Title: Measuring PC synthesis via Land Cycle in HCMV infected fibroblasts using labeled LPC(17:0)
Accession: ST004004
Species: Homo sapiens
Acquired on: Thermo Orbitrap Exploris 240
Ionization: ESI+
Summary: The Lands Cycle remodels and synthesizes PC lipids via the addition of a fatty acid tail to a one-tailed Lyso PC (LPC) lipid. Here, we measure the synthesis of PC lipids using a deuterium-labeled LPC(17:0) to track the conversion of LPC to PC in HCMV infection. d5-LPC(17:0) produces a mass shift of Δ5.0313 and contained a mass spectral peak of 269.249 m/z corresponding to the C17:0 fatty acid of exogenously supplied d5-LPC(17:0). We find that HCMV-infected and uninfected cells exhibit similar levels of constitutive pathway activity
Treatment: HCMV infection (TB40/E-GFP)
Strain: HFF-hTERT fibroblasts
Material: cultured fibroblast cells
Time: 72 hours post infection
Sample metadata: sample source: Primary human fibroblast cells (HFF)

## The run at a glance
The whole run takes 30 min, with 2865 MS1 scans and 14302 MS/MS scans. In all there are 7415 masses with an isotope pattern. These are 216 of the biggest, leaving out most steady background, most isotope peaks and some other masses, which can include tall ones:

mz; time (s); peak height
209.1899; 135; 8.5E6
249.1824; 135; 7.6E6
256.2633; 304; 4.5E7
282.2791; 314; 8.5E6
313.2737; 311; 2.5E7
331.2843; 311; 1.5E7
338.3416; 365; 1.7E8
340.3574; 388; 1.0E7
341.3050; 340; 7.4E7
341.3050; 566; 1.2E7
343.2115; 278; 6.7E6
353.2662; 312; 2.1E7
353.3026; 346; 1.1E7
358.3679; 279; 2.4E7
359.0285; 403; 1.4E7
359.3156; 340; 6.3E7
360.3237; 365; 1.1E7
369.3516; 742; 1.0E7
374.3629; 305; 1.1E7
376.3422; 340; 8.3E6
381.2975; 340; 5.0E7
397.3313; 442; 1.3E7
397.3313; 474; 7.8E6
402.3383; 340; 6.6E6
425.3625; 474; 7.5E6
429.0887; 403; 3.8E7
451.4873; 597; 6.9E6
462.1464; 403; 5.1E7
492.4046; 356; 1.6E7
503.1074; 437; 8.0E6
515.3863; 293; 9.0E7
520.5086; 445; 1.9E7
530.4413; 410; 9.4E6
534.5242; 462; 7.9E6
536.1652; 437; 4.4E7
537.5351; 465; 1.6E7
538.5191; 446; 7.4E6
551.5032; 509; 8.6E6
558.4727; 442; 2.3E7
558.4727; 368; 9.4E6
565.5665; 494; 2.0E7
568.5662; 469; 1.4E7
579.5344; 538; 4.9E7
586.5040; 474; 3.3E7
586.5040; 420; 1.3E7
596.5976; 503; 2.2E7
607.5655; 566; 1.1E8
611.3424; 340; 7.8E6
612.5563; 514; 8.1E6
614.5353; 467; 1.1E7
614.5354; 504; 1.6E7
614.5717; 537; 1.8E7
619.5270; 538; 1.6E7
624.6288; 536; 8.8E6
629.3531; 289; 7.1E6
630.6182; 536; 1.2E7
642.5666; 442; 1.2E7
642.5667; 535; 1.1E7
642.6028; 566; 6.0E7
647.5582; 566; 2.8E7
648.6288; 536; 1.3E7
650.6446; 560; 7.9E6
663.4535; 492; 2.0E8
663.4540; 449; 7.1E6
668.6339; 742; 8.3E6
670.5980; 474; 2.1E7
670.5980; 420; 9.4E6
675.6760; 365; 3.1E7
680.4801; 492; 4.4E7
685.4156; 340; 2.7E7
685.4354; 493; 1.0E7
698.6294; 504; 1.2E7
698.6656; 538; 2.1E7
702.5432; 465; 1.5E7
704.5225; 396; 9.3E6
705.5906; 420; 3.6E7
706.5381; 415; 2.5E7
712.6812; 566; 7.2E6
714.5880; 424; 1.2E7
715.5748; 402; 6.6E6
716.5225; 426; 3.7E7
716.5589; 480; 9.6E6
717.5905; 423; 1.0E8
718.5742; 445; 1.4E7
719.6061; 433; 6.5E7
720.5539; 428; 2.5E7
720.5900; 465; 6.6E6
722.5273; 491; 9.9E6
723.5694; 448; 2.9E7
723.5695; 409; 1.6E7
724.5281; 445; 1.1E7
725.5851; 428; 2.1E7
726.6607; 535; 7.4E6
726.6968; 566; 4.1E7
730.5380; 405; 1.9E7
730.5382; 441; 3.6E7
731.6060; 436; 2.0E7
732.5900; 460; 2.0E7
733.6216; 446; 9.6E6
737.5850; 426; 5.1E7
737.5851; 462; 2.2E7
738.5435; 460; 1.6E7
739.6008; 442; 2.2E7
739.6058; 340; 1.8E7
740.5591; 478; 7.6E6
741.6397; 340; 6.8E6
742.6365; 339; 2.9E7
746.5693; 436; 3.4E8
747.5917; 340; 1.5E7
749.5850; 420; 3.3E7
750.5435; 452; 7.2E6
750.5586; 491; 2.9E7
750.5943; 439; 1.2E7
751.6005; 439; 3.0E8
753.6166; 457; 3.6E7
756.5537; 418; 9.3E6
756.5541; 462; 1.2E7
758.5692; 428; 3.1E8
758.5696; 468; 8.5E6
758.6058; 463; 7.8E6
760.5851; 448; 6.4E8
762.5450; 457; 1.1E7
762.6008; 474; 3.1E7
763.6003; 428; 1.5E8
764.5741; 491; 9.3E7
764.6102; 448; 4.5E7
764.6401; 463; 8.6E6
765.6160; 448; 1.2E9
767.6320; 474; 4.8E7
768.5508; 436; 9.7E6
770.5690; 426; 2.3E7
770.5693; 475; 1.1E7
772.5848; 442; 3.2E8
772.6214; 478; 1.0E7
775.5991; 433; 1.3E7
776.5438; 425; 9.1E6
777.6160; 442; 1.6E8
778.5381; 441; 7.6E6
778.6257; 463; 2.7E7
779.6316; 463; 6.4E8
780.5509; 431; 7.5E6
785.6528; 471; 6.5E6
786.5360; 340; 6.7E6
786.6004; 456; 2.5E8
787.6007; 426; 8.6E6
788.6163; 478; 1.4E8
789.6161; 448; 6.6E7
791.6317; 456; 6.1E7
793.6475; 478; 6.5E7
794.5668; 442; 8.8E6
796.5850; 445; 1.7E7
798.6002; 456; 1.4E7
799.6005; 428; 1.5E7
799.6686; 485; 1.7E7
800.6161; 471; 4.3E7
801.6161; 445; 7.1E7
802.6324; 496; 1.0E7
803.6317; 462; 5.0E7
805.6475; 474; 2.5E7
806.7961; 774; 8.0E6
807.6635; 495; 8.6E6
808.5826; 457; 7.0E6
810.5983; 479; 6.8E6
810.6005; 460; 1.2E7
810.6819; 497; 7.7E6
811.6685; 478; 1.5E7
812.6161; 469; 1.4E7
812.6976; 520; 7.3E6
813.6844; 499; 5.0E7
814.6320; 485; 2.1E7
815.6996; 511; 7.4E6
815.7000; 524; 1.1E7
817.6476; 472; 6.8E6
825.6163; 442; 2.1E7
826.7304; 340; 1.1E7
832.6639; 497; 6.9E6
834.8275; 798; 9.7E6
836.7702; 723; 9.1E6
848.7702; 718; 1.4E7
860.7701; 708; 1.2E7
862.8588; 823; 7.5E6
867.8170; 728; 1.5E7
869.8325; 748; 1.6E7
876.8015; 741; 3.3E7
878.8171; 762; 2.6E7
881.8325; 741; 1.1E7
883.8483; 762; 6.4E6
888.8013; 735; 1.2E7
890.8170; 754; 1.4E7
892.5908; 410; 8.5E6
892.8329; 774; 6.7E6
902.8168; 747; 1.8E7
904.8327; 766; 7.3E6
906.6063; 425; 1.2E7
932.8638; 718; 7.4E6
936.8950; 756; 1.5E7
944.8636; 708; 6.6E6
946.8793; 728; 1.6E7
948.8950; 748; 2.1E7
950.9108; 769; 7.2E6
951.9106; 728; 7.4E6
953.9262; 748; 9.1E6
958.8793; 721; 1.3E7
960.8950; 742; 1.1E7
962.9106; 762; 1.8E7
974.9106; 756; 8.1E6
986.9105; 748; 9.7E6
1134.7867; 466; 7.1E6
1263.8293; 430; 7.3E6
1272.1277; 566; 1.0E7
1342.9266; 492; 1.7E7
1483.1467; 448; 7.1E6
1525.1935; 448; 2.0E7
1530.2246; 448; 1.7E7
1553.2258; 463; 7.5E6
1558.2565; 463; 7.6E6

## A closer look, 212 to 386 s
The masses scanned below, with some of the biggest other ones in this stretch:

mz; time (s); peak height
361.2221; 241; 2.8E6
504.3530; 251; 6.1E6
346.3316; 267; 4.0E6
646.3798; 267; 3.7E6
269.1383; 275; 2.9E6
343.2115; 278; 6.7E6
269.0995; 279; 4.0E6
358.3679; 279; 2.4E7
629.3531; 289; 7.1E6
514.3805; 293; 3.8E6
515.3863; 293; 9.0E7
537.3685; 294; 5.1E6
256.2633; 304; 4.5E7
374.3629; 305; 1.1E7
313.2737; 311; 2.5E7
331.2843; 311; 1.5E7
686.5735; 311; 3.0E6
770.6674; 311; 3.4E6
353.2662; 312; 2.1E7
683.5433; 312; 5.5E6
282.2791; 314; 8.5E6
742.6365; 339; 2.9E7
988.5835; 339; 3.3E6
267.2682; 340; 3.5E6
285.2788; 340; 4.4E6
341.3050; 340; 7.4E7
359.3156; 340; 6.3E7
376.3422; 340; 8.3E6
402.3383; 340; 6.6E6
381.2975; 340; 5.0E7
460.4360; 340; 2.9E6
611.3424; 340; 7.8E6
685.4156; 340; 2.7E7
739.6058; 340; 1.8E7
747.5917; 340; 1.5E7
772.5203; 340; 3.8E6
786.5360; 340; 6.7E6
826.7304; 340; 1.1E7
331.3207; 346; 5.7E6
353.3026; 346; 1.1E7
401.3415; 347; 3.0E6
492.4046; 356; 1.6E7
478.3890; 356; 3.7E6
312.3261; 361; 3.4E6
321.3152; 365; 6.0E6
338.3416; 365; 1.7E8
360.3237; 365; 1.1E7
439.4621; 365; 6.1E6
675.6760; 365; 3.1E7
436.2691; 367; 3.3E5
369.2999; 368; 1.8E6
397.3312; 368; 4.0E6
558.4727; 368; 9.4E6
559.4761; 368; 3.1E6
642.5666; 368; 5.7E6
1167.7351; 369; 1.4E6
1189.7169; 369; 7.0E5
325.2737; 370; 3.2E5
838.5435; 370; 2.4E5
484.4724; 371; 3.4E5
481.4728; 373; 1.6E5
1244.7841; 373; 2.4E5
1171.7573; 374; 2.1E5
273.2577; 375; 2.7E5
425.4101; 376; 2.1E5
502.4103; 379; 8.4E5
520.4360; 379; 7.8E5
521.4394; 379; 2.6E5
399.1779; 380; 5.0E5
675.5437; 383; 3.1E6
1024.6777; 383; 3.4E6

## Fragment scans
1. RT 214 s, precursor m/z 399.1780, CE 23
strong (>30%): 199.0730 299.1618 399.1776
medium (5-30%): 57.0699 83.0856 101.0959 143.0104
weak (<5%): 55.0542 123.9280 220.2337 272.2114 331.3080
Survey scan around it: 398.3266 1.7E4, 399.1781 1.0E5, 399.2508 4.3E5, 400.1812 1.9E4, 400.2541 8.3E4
Best ion formula, uncertain: C21H28NaO6+. A better scan would help confirm this. Confidence 0.70. The spectrum may be mixed.
Assigned peaks:
- 55.0542 C4H7+
- 57.0699 C4H9+
- 83.0856 C6H11+
- 101.0959 C6H13O+
- 143.0104 C7H4NaO2+
- 199.0730 C11H12NaO2+
- 299.1618 C17H24NaO3+
- 399.1776 precursor

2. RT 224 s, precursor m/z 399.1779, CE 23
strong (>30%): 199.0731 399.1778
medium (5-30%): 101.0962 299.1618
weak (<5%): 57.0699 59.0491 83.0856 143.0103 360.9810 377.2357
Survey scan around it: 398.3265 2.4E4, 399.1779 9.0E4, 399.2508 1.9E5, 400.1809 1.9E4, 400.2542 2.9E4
Best ion formula, uncertain: C21H28NaO6+. A better scan would help confirm this. Confidence 0.78. The spectrum may be mixed.
Assigned peaks:
- 57.0699 C4H9+
- 59.0491 C3H7O+
- 83.0856 C6H11+
- 101.0962 C6H13O+
- 143.0103 C7H4NaO2+
- 199.0731 C11H12NaO2+
- 299.1618 C17H24NaO3+
- 399.1778 precursor

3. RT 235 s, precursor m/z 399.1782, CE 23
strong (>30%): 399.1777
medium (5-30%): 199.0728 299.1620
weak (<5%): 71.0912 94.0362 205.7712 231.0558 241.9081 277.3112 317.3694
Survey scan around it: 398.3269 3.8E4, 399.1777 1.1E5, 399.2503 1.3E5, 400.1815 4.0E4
Best ion formula, uncertain: C21H28NaO6+. A better scan would help confirm this. Confidence 0.72. The spectrum may be mixed.
Assigned peaks:
- 199.0728 C11H12NaO2+
- 299.1620 C17H24NaO3+
- 399.1777 precursor

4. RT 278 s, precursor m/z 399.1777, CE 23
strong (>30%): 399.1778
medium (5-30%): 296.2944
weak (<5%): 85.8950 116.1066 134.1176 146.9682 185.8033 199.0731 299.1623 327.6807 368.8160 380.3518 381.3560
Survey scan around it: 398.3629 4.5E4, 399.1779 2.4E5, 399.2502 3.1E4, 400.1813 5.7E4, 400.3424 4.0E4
Best ion formula, uncertain: C21H28NaO6+. This ion alone may not settle the call.

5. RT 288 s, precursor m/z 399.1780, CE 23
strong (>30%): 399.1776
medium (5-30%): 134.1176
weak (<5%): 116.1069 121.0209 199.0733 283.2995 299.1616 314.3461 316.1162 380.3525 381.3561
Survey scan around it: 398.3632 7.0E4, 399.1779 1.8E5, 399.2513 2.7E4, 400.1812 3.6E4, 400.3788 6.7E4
Best ion formula, uncertain: C21H28NaO6+. This ion alone may not settle the call.

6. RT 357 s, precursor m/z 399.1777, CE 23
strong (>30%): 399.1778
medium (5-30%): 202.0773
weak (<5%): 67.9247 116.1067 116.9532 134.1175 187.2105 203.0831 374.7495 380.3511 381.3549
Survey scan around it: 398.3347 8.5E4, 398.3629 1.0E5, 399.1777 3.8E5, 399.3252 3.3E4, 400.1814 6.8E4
No annotation.

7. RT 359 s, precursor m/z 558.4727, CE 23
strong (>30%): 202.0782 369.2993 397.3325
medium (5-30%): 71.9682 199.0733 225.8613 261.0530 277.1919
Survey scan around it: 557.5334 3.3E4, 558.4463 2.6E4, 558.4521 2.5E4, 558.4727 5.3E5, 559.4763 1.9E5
Ion formula C32H64NO6+; adduct and structure open.

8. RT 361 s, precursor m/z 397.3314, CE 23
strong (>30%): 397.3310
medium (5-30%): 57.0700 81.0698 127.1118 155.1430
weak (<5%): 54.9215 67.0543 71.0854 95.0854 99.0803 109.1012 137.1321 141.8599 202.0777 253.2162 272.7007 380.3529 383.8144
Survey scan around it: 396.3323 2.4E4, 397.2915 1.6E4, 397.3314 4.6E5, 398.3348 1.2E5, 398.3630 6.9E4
Ion formula C24H45O4+; adduct and structure open. May be an in-source fragment. Confidence 0.99.
Assigned peaks:
- 57.0700 C4H9+
- 67.0543 C5H7+
- 71.0854 C5H11+
- 81.0698 C6H9+
- 95.0854 C7H11+
- 99.0803 C6H11O+
- 109.1012 C8H13+
- 127.1118 C8H15O+
- 137.1321 C10H17+
- 155.1430 C10H19O+
- 253.2162 C16H29O2+
- 397.3310 precursor

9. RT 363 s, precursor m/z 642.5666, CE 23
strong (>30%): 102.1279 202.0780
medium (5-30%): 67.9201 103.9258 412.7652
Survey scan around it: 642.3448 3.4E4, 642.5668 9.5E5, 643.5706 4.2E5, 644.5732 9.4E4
Best ion formula, uncertain: C38H76NO6+.

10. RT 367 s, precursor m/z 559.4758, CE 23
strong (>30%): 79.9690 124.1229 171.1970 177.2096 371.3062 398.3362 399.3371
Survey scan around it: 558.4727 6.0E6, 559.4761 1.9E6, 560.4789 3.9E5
Ion formula C32H64NO6+; adduct and structure open. The selected precursor is its M+1 isotope peak.

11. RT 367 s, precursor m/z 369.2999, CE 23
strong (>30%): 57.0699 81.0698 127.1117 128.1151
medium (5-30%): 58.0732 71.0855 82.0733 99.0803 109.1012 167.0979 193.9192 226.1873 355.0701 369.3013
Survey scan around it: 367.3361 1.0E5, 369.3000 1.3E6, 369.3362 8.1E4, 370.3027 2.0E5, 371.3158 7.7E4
Ion formula C22H41O4+; adduct and structure open. Confidence 0.96.
Assigned peaks:
- 57.0699 C4H9+
- 71.0855 C5H11+
- 81.0698 C6H9+
- 99.0803 C6H11O+
- 109.1012 C8H13+
- 127.1117 C8H15O+
- 369.3013 precursor

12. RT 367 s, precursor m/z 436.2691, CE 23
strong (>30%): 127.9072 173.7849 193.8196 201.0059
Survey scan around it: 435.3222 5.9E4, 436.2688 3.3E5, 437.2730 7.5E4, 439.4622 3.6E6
Best ion formula, uncertain: C24H38NO6+.

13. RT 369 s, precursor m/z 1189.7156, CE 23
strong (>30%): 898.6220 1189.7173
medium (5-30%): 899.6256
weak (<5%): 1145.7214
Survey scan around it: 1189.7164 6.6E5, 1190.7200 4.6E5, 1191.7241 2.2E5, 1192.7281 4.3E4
C58H106N2NaO21+; most likely C58H106N2O21 as [M+Na]+. No structure assigned. Confidence 0.87.
Assigned peaks:
- 898.6220 C47H89NNaO13+
- 1189.7173 precursor
Candidates for C58H106N2O21 [M+Na]+, with the chance of each:
- GM3 d18:1/17:0, CCCCCCCCCCCCCC=CC(O)C(COC1OC(CO)C(OC2OC(CO)C(O)C(OC3(C(=O)O)CC(O)C(NC(C)=O)C(C(O)C(O)CO)O3)C2O)C(O)C1O)NC(=O)CCCCCCCCCCCCCCCC: 15%
- GM3 d20:1/15:0, CCCCCCCCCCCCCCCC=CC(O)C(COC1OC(CO)C(OC2OC(CO)C(O)C(OC3(C(=O)O)CC(O)C(NC(C)=O)C(C(O)C(O)CO)O3)C2O)C(O)C1O)NC(=O)CCCCCCCCCCCCCC: 4%
- CCCCCCCCCCCCC=CC(O)C(COC1OC(CO)C(OC2OC(CO)C(O)C(OC3(C(=O)O)CC(O)C(NC(C)=O)C(C(O)C(O)CO)O3)C2O)C(O)C1O)NC(=O)CCCCCCCCCCCCCCCCC: 4%
- CCCCCCCCCCCCCCCCCC=CC(O)C(COC1OC(CO)C(OC2OC(CO)C(O)C(OC3(C(=O)O)CC(O)C(NC(C)=O)C(C(O)C(O)CO)O3)C2O)C(O)C1O)NC(=O)CCCCCCCCCCCC: 4%
- CCCCCCCCCCCCCCCCC=CC(O)C(COC1OC(CO)C(OC2OC(CO)C(O)C(OC3(C(=O)O)CC(O)C(NC(C)=O)C(C(O)C(O)CO)O3)C2O)C(O)C1O)NC(=O)CCCCCCCCCCCCC: 4%
- something else: 69%

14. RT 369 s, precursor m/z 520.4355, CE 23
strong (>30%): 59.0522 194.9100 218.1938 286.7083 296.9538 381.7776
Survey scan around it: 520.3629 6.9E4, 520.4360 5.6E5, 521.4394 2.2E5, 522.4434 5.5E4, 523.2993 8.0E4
Best ion formula, uncertain: C32H58NO4+. A better scan would help confirm this. Much of the strong signal is not assigned to this ion.

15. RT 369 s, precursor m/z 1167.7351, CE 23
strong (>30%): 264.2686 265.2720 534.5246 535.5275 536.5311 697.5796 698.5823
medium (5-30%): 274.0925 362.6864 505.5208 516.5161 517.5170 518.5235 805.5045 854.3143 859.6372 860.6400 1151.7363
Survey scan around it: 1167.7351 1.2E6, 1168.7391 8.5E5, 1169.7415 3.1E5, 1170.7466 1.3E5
Comes out with scan 13, and the two masses fit one molecule, C58H106N2O21, as [M+Na]+ there and [M+H]+ here. So this ion is probably C58H107N2O21+.

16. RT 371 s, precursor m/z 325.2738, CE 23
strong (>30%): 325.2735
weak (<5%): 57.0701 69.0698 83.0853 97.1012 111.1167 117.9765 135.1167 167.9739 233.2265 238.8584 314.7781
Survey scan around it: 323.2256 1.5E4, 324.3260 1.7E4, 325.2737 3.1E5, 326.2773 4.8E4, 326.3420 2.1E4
Best ion formula, uncertain: C20H37O3+. Confidence 0.52.
Assigned peaks:
- 57.0701 C4H9+
- 69.0698 C5H9+
- 83.0853 C6H11+
- 97.1012 C7H13+
- 111.1167 C8H15+
- 135.1167 C10H15+
- 233.2265 C17H29+
- 325.2735 precursor

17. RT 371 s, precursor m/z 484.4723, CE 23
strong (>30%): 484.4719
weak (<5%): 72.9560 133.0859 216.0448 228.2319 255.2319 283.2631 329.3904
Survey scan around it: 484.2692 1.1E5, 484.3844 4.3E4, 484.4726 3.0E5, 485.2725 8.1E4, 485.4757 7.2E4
Best ion formula, uncertain: C30H62NO3+. Confidence 0.74.
Assigned peaks:
- 228.2319 C14H30NO+
- 255.2319 C16H31O2+
- 283.2631 C18H35O2+
- 484.4719 precursor

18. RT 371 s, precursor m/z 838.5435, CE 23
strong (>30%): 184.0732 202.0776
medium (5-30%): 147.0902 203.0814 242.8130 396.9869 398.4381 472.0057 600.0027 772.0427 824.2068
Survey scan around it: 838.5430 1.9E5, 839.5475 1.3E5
Best ion formula, uncertain: C42H81NO13P+. This ion alone may not settle the call. Confidence 0.59.
Assigned peaks:
- 184.0732 C5H15NO4P+

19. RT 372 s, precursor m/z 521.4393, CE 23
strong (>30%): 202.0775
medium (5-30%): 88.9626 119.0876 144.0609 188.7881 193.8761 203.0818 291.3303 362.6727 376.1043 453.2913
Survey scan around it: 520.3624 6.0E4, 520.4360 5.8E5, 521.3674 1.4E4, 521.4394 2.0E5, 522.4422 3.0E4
Ion formula C32H58NO4+; adduct and structure open. The selected precursor is its M+1 isotope peak.

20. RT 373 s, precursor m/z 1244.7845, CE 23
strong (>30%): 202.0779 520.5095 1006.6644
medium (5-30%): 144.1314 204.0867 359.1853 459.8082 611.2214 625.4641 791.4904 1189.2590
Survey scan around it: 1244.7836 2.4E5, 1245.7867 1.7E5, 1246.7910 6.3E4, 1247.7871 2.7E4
Ion formula C60H114N3O23+; adduct and structure open. This ion alone may not settle the call. Confidence 0.96.
Assigned peaks:
- 202.0779 C16H10+•
- 204.0867 C8H14NO5+
- 359.1853 C21H27O5+
- 791.4904 C39H71N2O14+

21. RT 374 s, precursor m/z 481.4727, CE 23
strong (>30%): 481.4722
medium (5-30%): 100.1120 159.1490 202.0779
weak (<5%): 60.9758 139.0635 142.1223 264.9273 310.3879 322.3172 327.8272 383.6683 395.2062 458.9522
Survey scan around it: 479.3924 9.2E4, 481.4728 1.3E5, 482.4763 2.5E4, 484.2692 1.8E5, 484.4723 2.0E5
Not annotated.

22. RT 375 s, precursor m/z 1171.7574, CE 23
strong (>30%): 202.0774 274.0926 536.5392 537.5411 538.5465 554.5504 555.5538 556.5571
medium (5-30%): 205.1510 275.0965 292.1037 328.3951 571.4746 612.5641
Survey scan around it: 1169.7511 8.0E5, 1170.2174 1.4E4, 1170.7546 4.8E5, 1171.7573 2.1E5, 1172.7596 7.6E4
Best ion formula, uncertain: C58H109N2O21+. The selected precursor is its M+2 isotope peak.

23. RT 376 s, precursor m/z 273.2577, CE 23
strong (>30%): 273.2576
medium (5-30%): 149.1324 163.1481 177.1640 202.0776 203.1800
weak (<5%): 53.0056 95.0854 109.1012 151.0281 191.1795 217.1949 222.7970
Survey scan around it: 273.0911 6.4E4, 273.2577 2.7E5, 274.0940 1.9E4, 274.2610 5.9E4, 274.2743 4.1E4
Ion formula C20H33+; adduct and structure open. Confidence 1.00.
Assigned peaks:
- 95.0854 C7H11+
- 109.1012 C8H13+
- 149.1324 C11H17+
- 163.1481 C12H19+
- 177.1640 C13H21+
- 191.1795 C14H23+
- 203.1800 C15H23+
- 217.1949 C16H25+
- 273.2576 precursor

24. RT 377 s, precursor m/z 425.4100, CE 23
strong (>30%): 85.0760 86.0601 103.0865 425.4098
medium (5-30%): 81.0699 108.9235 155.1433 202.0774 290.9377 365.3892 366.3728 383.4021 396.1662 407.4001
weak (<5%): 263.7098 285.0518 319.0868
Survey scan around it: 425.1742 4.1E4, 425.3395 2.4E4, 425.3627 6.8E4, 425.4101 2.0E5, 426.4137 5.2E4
C26H53N2O2+; most likely C26H52N2O2 as [M+H]+. No structure assigned. Confidence 0.97. Class: Carboximidic acids and derivatives.
Assigned peaks:
- 81.0699 C6H9+
- 85.0760 C4H9N2+
- 86.0601 C4H8NO+
- 103.0865 C4H11N2O+
- 155.1433 C10H19O+
- 365.3892 C24H49N2+
- 366.3728 C24H48NO+
- 407.4001 C26H51N2O+
- 425.4098 precursor

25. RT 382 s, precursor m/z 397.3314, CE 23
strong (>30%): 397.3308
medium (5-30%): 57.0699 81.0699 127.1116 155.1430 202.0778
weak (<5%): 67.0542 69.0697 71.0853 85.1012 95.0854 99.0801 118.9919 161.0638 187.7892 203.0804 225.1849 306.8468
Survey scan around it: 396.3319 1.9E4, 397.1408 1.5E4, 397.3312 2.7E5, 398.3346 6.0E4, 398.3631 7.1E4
Ion formula C24H45O4+; adduct and structure open. Confidence 0.99.
Assigned peaks:
- 57.0699 C4H9+
- 67.0542 C5H7+
- 69.0697 C5H9+
- 71.0853 C5H11+
- 81.0699 C6H9+
- 85.1012 C6H13+
- 95.0854 C7H11+
- 99.0801 C6H11O+
- 127.1116 C8H15O+
- 155.1430 C10H19O+
- 225.1849 C14H25O2+
- 397.3308 precursor

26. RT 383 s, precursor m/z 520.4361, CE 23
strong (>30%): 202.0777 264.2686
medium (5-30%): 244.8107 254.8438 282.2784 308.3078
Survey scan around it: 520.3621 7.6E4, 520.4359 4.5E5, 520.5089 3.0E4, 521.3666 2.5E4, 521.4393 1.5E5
Best ion formula, uncertain: C32H58NO4+. Confidence 0.87.
Assigned peaks:
- 264.2686 C18H34N+
- 282.2784 C18H36NO+

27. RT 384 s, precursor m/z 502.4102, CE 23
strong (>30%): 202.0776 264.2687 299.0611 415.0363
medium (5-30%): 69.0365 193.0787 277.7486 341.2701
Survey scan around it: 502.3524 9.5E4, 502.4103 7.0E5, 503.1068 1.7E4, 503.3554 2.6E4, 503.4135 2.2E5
Reads as siloxane background ion. A better scan would help confirm this. Confidence 0.93.

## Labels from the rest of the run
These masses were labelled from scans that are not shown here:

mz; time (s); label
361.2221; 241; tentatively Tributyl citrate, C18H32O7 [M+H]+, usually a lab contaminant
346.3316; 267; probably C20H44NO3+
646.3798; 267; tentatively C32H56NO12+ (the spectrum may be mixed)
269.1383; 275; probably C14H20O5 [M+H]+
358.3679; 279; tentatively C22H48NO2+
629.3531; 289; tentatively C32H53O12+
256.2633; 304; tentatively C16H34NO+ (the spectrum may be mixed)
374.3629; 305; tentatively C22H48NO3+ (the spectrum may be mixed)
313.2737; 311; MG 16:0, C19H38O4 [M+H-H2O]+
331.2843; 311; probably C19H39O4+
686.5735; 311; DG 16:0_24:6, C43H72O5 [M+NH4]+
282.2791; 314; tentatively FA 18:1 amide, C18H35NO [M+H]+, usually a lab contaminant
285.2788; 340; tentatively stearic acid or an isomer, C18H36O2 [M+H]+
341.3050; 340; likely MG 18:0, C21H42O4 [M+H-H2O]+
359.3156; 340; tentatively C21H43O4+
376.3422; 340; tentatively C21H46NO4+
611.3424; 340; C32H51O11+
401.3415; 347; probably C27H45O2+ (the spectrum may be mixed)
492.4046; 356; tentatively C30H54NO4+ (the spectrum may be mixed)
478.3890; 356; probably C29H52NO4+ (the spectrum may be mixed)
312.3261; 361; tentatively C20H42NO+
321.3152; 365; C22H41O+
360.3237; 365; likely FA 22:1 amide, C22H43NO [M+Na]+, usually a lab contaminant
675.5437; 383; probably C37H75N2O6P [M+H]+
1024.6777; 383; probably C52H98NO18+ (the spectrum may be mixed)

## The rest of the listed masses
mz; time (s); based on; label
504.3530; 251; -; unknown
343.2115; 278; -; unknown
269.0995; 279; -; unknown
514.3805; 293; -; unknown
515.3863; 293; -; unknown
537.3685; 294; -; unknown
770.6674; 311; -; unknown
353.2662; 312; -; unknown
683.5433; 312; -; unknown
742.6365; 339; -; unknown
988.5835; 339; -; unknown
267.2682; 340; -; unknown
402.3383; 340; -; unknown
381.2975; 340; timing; probably [M+Na]+ of the molecule that gives 359.3156 (tentatively C21H42O4)
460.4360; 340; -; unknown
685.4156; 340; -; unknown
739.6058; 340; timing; probably [2M+Na]+ of the molecule that gives 341.3050 (likely MG 18:0)
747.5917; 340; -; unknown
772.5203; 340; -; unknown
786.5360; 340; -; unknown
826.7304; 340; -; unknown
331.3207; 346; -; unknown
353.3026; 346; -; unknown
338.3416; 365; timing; probably [M+H]+ of the molecule that gives 360.3237 (likely FA 22:1 amide), usually a lab contaminant
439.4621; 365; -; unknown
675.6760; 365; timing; probably [2M+H]+ of the molecule that gives 360.3237 (likely FA 22:1 amide), usually a lab contaminant
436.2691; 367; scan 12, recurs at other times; tentatively C24H38NO6+ (perhaps background, or a peak's tail)
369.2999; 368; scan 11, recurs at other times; C22H41O4+ (perhaps background, or a peak's tail)
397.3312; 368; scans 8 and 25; C24H45O4+
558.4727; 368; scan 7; probably C32H64NO6+
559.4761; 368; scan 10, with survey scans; probably an isotope peak of 558.4727
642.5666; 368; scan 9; tentatively C38H76NO6+
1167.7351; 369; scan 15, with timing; probably [M+H]+ of the molecule that gives 1189.7169 (C58H106N2O21)
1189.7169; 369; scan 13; probably C58H106N2O21 [M+Na]+
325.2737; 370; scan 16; tentatively C20H37O3+
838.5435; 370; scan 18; tentatively C42H81NO13P+
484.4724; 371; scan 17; tentatively C30H62NO3+
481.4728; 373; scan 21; unknown
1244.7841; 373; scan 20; probably C60H114N3O23+
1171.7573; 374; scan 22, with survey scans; probably an isotope peak of 1169.7509
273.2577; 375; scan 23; C20H33+
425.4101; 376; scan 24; probably C26H52N2O2 [M+H]+
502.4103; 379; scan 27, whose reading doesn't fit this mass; unknown
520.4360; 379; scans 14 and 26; tentatively C32H58NO4+ (the spectrum may be mixed)
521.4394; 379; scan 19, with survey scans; probably an isotope peak of 520.4360
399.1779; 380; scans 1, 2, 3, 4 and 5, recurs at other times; tentatively C21H28NaO6+ (the spectrum may be mixed) (perhaps background, or a peak's tail)

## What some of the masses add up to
- At 340 s, 2 masses probably come from one molecule, likely MG 18:0 (C21H42O4): 341.3050 [M+H-H2O]+ and 739.6058 [2M+Na]+.
- At 340 s, 2 masses probably come from one molecule, C21H42O4: 359.3156 [M+H]+ and 381.2975 [M+Na]+.
- At 365 s, 3 masses probably come from one molecule, likely FA 22:1 amide (C22H43NO), usually a lab contaminant: 360.3237 [M+Na]+, 338.3416 [M+H]+ and 675.6760 [2M+H]+.
- At 369 s, 2 masses probably come from one molecule, C58H106N2O21: 1189.7169 [M+Na]+ and 1167.7351 [M+H]+.